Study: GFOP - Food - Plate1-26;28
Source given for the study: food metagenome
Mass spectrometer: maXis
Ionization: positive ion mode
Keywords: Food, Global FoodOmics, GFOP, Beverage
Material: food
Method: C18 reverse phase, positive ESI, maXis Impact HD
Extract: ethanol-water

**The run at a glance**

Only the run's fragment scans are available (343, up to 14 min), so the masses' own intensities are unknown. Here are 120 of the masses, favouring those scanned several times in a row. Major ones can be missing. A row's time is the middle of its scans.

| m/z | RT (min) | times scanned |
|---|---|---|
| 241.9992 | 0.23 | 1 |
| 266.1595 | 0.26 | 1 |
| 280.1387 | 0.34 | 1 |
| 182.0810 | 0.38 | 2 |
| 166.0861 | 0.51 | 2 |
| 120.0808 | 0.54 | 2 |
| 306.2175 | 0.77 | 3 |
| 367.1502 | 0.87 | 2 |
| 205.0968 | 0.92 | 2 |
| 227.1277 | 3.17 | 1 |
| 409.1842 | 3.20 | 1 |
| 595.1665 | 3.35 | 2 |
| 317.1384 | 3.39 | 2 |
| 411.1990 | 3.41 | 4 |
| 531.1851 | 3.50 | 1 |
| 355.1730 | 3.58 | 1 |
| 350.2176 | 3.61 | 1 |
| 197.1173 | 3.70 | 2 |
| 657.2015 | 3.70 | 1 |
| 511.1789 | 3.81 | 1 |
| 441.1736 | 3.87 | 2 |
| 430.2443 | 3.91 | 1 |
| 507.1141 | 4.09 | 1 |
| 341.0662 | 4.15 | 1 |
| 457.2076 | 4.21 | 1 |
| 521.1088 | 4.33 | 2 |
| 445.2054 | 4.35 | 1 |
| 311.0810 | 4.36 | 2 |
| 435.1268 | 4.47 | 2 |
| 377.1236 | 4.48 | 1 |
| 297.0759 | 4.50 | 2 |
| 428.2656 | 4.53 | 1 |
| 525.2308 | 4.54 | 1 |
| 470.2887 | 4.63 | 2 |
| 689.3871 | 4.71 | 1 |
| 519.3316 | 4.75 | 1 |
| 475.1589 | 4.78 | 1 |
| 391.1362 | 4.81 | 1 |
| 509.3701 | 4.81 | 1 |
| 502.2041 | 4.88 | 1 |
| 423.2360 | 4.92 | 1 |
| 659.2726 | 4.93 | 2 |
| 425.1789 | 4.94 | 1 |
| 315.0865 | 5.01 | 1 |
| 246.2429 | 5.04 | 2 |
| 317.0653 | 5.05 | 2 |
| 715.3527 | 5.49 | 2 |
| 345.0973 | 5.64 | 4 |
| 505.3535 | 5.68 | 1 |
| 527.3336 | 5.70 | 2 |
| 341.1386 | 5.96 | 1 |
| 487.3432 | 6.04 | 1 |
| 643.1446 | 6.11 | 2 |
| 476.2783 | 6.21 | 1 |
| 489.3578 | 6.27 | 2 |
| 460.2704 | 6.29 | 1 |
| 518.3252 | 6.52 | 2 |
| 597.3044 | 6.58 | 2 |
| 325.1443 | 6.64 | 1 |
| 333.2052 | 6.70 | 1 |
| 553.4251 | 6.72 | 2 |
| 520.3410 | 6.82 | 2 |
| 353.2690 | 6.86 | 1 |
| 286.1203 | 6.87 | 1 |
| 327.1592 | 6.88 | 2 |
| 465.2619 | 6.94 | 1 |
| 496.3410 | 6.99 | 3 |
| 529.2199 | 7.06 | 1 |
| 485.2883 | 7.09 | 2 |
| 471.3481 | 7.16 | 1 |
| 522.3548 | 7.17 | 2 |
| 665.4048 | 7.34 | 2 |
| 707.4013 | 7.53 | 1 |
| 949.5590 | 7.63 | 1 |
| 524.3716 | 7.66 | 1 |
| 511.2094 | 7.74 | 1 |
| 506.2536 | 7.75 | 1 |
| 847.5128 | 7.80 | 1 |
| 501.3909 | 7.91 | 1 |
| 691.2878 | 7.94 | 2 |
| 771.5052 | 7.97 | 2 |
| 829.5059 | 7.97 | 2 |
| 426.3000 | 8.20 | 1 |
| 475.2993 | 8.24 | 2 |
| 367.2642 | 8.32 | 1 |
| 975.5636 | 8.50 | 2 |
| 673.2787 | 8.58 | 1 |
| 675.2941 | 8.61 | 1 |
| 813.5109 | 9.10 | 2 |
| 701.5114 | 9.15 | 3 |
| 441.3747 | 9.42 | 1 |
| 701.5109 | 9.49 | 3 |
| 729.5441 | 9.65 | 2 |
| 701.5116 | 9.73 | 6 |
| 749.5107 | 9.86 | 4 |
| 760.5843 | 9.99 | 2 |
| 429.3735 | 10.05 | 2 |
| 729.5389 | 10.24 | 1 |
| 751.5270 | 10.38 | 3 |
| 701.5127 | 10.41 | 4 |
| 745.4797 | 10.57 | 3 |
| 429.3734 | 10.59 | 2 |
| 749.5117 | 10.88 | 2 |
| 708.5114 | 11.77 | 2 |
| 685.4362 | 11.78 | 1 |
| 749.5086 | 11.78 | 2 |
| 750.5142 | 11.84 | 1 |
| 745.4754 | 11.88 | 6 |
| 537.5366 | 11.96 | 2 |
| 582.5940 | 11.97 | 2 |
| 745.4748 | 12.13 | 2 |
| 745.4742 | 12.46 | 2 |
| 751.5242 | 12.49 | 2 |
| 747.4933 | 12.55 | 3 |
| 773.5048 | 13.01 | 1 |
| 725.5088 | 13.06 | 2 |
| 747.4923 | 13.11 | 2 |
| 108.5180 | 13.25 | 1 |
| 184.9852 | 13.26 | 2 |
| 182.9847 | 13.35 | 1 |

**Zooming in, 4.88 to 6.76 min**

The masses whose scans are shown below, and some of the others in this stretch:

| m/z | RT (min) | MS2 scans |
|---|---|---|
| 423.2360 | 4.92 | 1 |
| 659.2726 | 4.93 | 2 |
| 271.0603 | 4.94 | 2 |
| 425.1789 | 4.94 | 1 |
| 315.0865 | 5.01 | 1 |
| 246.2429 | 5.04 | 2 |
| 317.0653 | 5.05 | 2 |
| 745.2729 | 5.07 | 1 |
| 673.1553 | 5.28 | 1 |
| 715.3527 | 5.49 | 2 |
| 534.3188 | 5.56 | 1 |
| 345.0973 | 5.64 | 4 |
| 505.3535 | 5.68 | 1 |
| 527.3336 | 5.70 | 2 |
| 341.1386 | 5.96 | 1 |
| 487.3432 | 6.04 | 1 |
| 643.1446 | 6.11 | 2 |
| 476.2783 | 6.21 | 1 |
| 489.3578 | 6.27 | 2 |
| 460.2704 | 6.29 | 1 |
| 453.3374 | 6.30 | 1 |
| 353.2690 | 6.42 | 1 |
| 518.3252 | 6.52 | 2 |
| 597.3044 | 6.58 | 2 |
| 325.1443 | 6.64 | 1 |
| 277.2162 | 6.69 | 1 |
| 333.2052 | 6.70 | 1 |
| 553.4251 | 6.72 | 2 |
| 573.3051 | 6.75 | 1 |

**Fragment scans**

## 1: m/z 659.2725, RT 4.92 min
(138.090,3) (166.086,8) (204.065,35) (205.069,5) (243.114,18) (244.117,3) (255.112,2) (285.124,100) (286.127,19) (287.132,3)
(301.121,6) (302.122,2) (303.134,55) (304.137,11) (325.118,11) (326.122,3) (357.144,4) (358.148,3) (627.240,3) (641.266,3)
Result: Likely formula C35H38N4O9 ([M+H]+, ion C35H39N4O9+). Class: Tetrapyrroles and derivatives.
Peak formulas, by exact mass: 166.086 C9H12NO2+; 204.065 C11H10NO3+; 243.114 C14H15N2O2+; 285.124 C16H17N2O3+; 303.134 C16H19N2O4+; 325.118 C18H17N2O4+
Ranked candidates for C35H38N4O9 [M+H]+: 20% COC(=O)C1C(=O)c2c([nH]c(Cc3[nH]c(C=O)c(C)c3CCO)c2C)C1c1[nH]c(C=C2NC(=O)C(C3CO3)=C2C)c(C)c1CCC(=O)O (in silico); 80% something else

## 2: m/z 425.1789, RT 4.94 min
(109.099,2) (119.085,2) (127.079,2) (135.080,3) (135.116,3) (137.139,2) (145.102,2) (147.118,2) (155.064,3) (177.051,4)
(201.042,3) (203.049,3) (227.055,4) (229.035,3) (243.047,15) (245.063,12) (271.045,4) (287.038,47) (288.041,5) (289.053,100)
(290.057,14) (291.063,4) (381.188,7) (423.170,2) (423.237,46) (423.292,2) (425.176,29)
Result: Likely formula C19H30O9 ([M+Na]+, ion C19H30NaO9+).
Peak formulas, by exact mass: 243.047 C8H12NaO7+ (C11H18O2 lost); 245.063 C8H14NaO7+ (C11H16O2 lost); 287.038 C9H12NaO9+ (C10H18 lost); 289.053 C9H14NaO9+ (C10H16 lost); 381.188 C18H30NaO7+ (CO2 lost); 425.176 C19H30NaO9+ (precursor)
Ranked candidates for C19H30O9 [M+Na]+: 49% C=CC(C)(CCC=C(C)C)OC1OC(COC(=O)CC(=O)O)C(O)C(O)C1O; 18% CC(C)=CCCC(C)=CCOC1OC(COC(=O)CC(=O)O)C(O)C(O)C1O; 33% something else

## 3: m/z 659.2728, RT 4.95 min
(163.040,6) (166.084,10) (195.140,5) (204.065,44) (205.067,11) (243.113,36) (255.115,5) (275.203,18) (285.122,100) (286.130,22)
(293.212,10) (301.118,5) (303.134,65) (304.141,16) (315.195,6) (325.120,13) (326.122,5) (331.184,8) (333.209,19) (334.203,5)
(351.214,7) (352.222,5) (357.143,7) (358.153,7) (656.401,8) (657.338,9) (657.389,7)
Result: Likely formula C35H38N4O9 ([M+H]+, ion C35H39N4O9+). Class: Tetrapyrroles and derivatives.
Peak formulas, by exact mass: 163.040 C9H7O3+; 204.065 C11H10NO3+; 243.113 C14H15N2O2+; 285.122 C16H17N2O3+; 286.130 C16H18N2O3+•; 293.212 C18H29O3+; 301.118 C16H17N2O4+; 303.134 C16H19N2O4+; 304.141 C16H20N2O4+•; 315.195 C20H27O3+; 325.120 C21H15N3O+•; 333.209 C23H27NO+•; 352.222 C18H30N3O4+; 357.143 C19H21N2O5+
Ranked candidates for C35H38N4O9 [M+H]+: 20% COC(=O)C1C(=O)c2c([nH]c(Cc3[nH]c(C=O)c(C)c3CCO)c2C)C1c1[nH]c(C=C2NC(=O)C(C3CO3)=C2C)c(C)c1CCC(=O)O (in silico); 80% something else

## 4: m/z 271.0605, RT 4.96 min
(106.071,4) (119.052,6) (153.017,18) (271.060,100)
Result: Ion formula probably C15H11O5+.

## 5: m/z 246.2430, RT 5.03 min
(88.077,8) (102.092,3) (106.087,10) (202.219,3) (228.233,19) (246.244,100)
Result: Composition C14H32NO2+; not identified further. Class: Fatty Acyls.
Peak formulas, by exact mass: 228.233 C14H30NO+ (H2O lost); 246.244 C14H32NO2+ (precursor)

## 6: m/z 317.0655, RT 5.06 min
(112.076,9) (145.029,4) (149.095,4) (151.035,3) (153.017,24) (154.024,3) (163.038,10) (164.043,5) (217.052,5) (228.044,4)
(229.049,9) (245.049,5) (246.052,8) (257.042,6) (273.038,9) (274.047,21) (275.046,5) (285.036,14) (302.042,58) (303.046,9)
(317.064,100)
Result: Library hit: Isorhamnetin; C16H12O7; [M+H]+; COc1cc(-c2oc3cc(O)cc(O)c3c(=O)c2O)ccc1O. Alternative with the same formula: Tamarixetin (COc1ccc(-c2oc3cc(O)cc(O)c3c(=O)c2O)cc1O).
Peak formulas, by exact mass: 229.049 C13H9O4+ (C3H4O3 lost); 246.052 C13H10O5+•; 274.047 C14H10O6+•; 302.042 C15H10O7+•; 317.064 C16H13O7+ (precursor)

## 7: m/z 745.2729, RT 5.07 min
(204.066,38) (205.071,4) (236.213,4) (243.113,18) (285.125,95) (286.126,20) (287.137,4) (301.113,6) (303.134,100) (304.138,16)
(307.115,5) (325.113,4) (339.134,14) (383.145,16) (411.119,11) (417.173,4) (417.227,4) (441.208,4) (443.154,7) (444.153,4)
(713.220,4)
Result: Likely formula C38H40N4O12 ([M+H]+, ion C38H41N4O12+). Class: Tetrapyrroles and derivatives.
Peak formulas, by exact mass: 204.066 C11H10NO3+; 243.113 C14H15N2O2+; 285.125 C16H17N2O3+; 301.113 C10H21O10+; 303.134 C16H19N2O4+; 339.134 C19H19N2O4+; 411.119 C21H19N2O7+; 443.154 C20H27O11+
Ranked candidates for C38H40N4O12 [M+H]+: 19% COC(=O)C1C(=O)c2c([nH]c(Cc3[nH]c(C=O)c(C)c3CCOC(=O)CC(=O)O)c2C)C1c1[nH]c(C=C2NC(=O)C(C3CO3)=C2C)c(C)c1CCC(=O)O (in silico); 81% something else

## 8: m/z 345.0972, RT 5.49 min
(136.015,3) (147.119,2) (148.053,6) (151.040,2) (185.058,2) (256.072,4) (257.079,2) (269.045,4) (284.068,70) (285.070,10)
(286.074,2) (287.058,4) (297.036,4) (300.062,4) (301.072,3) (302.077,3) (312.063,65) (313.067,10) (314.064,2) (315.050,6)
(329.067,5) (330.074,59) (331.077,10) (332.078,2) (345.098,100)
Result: Likely formula C18H16O7 ([M+H]+, ion C18H17O7+).
Peak formulas, by exact mass: 269.045 C15H9O5+ (C3H8O2 lost); 284.068 C16H12O5+•; 312.063 C17H12O6+•; 315.050 C16H11O7+ (C2H6 lost); 329.067 C17H13O7+ (CH4 lost); 330.074 C17H14O7+•; 345.098 C18H17O7+ (precursor)
Ranked candidates for C18H16O7 [M+H]+: 50% Cirsilineol, COc1cc(-c2cc(=O)c3c(O)c(OC)c(OC)cc3o2)ccc1O; 31% Eupatorin, COc1ccc(-c2cc(=O)c3c(O)c(OC)c(OC)cc3o2)cc1O; 19% something else

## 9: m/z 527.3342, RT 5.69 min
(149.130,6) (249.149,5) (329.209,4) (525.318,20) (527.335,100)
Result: Composition C30H48NaO6+; not identified further.

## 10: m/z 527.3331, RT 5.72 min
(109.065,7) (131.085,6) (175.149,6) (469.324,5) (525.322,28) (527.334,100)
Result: Composition C30H48NaO6+; not identified further. A better scan would help confirm this.

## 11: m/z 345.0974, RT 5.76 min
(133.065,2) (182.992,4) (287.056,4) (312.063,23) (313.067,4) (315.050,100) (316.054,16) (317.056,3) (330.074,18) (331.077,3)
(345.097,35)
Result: [M+H]+ of Nevadensin (C18H16O7); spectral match. COc1ccc(-c2cc(=O)c3c(O)c(OC)c(O)c(OC)c3o2)cc1 No standard was run, so an isomer is possible. (Flavonoids).
Peak formulas, by exact mass: 133.065 C9H9O+; 287.056 C15H11O6+ (C3H6O lost); 312.063 C17H12O6+•; 315.050 C16H11O7+ (C2H6 lost); 330.074 C17H14O7+•; 345.097 C18H17O7+ (precursor)

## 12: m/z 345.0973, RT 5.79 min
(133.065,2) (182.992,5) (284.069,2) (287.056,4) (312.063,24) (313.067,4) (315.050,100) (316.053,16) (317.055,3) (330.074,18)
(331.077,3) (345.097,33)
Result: Nevadensin, C18H16O7, [M+H]+, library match (level 2). SMILES COc1ccc(-c2cc(=O)c3c(O)c(OC)c(O)c(OC)c3o2)cc1 Isomers are not excluded.
Peak formulas, by exact mass: 133.065 C9H9O+; 287.056 C15H11O6+ (C3H6O lost); 312.063 C17H12O6+•; 315.050 C16H11O7+ (C2H6 lost); 330.074 C17H14O7+•; 345.097 C18H17O7+ (precursor)

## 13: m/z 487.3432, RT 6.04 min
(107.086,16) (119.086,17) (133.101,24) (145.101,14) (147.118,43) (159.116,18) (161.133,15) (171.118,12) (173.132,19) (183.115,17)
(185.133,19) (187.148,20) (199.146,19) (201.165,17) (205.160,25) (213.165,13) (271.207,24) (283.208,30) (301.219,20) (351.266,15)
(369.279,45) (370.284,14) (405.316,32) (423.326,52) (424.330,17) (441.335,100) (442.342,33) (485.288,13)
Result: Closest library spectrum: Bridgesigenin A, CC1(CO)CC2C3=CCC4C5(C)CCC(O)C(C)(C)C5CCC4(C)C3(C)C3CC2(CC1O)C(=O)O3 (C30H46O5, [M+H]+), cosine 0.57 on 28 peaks; too weak to name it. Precursor loses CH2O2 + H2O to 423.326. Fragments with one fitting formula: 171.118 C13H15+, 161.133 C12H17+, 147.118 C11H15+, 145.101 C11H13+, 133.101 C10H13+, 107.086 C8H11+.

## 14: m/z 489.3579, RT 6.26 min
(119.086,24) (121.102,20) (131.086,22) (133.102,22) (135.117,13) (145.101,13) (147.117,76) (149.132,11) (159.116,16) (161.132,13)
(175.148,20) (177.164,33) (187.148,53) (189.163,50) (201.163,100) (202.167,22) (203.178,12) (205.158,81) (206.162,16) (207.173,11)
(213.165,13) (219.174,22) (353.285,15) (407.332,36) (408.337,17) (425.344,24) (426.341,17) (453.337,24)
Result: [M+H]+ of euscaphic acid (C30H48O5); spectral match. OC(=O)C12CCC(C)C(C)(O)C1C1=CCC3C4(C)CC(O)C(O)C(C)(C)C4CCC3(C)C1(C)CC2 No standard was run, so an isomer is possible.
Peak formulas, by exact mass: 119.086 C9H11+; 121.102 C9H13+; 131.086 C10H11+; 135.117 C10H15+; 145.101 C11H13+; 147.117 C11H15+; 149.132 C11H17+; 159.116 C12H15+; 161.132 C12H17+; 175.148 C13H19+; 177.164 C13H21+; 187.148 C14H19+; 189.163 C14H21+; 201.163 C15H21+; 205.158 C14H21O+; 207.173 C14H23O+; 219.174 C15H23O+; 407.332 C29H43O+; 453.337 C30H45O3+ (2 H2O lost)

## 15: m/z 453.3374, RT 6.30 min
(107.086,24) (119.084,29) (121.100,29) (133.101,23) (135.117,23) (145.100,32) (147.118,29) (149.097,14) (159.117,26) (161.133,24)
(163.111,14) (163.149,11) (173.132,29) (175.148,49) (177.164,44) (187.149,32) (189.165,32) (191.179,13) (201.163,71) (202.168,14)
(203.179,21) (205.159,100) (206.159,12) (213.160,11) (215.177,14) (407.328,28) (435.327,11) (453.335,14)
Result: Comes out with scan 14, and the two masses fit one molecule, C30H48O5, as [M+H]+ there and [M+H-2H2O]+ here. Without that clue: Tentatively C=C(C)C1CCC2(C(=O)O)CCC3(C)C(CCC4C5(C)CCC(=O)C(C)(C)C5C(O)CC43C)C12 or a related isomer (C30H46O4, [M+H-H2O]+). Class: Prenol lipids.
Peak formulas, by exact mass: 107.086 C8H11+; 133.101 C10H13+; 135.117 C10H15+; 145.100 C11H13+; 147.118 C11H15+; 149.097 C10H13O+; 159.117 C12H15+; 161.133 C12H17+; 163.149 C12H19+; 173.132 C13H17+; 175.148 C13H19+; 177.164 C13H21+; 187.149 C14H19+; 189.165 C14H21+; 191.179 C14H23+; 201.163 C15H21+; 203.179 C15H23+; 205.159 C14H21O+; 435.327 C30H43O2+ (H2O lost); 453.335 C30H45O3+ (precursor)
Ranked candidates: 33% C=C(C)C1CCC2(C(=O)O)CCC3(C)C(CCC4C5(C)CCC(=O)C(C)(C)C5C(O)CC43C)C12 as [M+H-H2O]+; 4% CC(C)C1C2CC3(CCC4(C)C(=CCC5C6(C)CCC(=O)C(C)(C)C6CCC54C)C13)C(=O)O2 as [M+H]+; 63% something else

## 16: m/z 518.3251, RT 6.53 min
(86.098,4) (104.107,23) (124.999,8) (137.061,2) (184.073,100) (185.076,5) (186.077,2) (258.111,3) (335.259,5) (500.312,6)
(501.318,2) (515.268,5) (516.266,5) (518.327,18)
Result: Lipid: LPC 18:3 (C26H48NO7P, [M+H]+).
Peak formulas, by exact mass: 104.107 C5H14NO+; 124.999 C2H6O4P+; 184.073 C5H15NO4P+; 335.259 C21H35O3+ (C5H14NO4P lost); 500.312 C26H47NO6P+ (H2O lost); 518.327 C26H49NO7P+ (precursor)

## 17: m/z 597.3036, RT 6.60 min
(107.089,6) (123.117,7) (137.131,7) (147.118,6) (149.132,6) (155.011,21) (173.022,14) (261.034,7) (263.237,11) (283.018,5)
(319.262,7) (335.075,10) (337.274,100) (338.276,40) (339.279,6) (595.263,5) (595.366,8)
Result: A weak lead: LPI 18:2, C27H49O12P, [M+H]+. A better scan would help confirm this.
Peak formulas, by exact mass: 123.117 C9H15+; 149.132 C11H17+; 263.237 C18H31O+; 335.075 C9H20O11P+; 337.274 C21H37O3+

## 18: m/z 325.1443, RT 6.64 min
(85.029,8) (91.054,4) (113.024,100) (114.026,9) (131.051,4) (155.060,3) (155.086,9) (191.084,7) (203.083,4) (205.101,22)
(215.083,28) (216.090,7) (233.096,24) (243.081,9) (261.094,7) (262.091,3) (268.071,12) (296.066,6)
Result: Likely formula C20H20O4 ([M+H]+, ion C20H21O4+).
Peak formulas, by exact mass: 85.029 C4H5O2+; 91.054 C7H7+; 113.024 C5H5O3+; 155.086 C12H11+ (C8H10O4 lost); 205.101 C16H13+ (C4H8O4 lost); 233.096 C17H13O+ (C3H8O3 lost); 243.081 C18H11O+
Ranked candidates for C20H20O4 [M+H]+: 43% dimethyl 3,4-diphenylcyclobutane-1,2-dicarboxylate, COC(=O)C1C(C(=O)OC)C(c2ccccc2)C1c1ccccc1; 8% COC(=O)C=CC1(OC)OC(c2ccccc2)C1c1ccccc1; 5% dimethyl 2,4-diphenylcyclobutane-1,3-dicarboxylate, COC(=O)C1C(c2ccccc2)C(C(=O)OC)C1c1ccccc1; 44% something else

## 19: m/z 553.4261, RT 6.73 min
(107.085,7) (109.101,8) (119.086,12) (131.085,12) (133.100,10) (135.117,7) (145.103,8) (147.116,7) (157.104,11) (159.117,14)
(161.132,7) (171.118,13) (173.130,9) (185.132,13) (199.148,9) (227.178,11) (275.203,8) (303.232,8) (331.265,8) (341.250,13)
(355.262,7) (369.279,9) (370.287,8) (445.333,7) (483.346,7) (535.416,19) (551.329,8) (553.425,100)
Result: Ion formula probably C36H57O4+.
Peak formulas, by exact mass: 107.085 C8H11+; 109.101 C8H13+; 119.086 C9H11+; 131.085 C10H11+; 133.100 C10H13+; 135.117 C10H15+; 147.116 C11H15+; 159.117 C12H15+; 161.132 C12H17+; 171.118 C13H15+; 185.132 C14H17+; 199.148 C15H19+; 303.232 C20H31O2+; 355.262 C24H35O2+ (C12H22O2 lost); 369.279 C25H37O2+ (C11H20O2 lost); 370.287 C25H38O2+•; 445.333 C28H45O4+ (C8H12 lost); 483.346 C31H47O4+ (C5H10 lost); 535.416 C36H55O3+ (H2O lost); 553.425 C36H57O4+ (precursor)

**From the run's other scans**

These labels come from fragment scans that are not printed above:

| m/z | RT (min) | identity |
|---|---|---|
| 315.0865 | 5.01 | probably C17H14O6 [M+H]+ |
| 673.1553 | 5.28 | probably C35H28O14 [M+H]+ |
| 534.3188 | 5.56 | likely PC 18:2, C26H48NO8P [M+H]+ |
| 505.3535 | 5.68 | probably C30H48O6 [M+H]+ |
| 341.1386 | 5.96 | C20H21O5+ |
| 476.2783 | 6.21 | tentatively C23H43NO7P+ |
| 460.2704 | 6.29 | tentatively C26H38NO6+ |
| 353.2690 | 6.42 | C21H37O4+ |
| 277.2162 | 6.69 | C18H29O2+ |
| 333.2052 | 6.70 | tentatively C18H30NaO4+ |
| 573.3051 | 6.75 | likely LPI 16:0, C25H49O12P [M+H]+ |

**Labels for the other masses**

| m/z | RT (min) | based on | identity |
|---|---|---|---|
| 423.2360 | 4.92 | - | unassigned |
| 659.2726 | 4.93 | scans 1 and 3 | probably C35H38N4O9 [M+H]+ |
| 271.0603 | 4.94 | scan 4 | tentatively C15H11O5+ |
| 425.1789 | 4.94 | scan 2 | probably C19H30O9 [M+Na]+ |
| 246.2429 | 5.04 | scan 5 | C14H32NO2+ |
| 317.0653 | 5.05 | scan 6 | putatively Isorhamnetin or an isomer, C16H12O7 [M+H]+ |
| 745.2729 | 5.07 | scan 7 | probably C38H40N4O12 [M+H]+ |
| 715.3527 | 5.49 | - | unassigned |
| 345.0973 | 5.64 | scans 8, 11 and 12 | putatively Nevadensin, C18H16O7 [M+H]+ |
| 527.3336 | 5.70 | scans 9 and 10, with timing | probably [M+Na]+ of the molecule that gives 505.3535 (C30H48O6) |
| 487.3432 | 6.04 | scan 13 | unassigned |
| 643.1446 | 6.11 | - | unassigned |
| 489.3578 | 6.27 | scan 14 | putatively euscaphic acid, C30H48O5 [M+H]+ |
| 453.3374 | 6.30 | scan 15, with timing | tentatively C=C(C)C1CCC2(C(=O)O)CCC3(C)C(CCC4C5(C)CCC(=O)C(C)(C)C5C(O)CC43C)C12 or an isomer, C30H46O4 [M+H-H2O]+, though it may just be [M+H-2H2O]+ of the molecule that gives 489.3578 (putatively euscaphic acid) |
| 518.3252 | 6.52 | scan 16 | LPC 18:3, C26H48NO7P [M+H]+ |
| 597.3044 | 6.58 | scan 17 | tentatively LPI 18:2, C27H49O12P [M+H]+ |
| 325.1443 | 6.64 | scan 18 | probably C20H20O4 [M+H]+ |
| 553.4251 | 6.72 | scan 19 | tentatively C36H57O4+ |

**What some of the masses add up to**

- At 5.68 min, 2 masses probably come from one molecule, C30H48O6: 505.3535 [M+H]+ and 527.3336 [M+Na]+.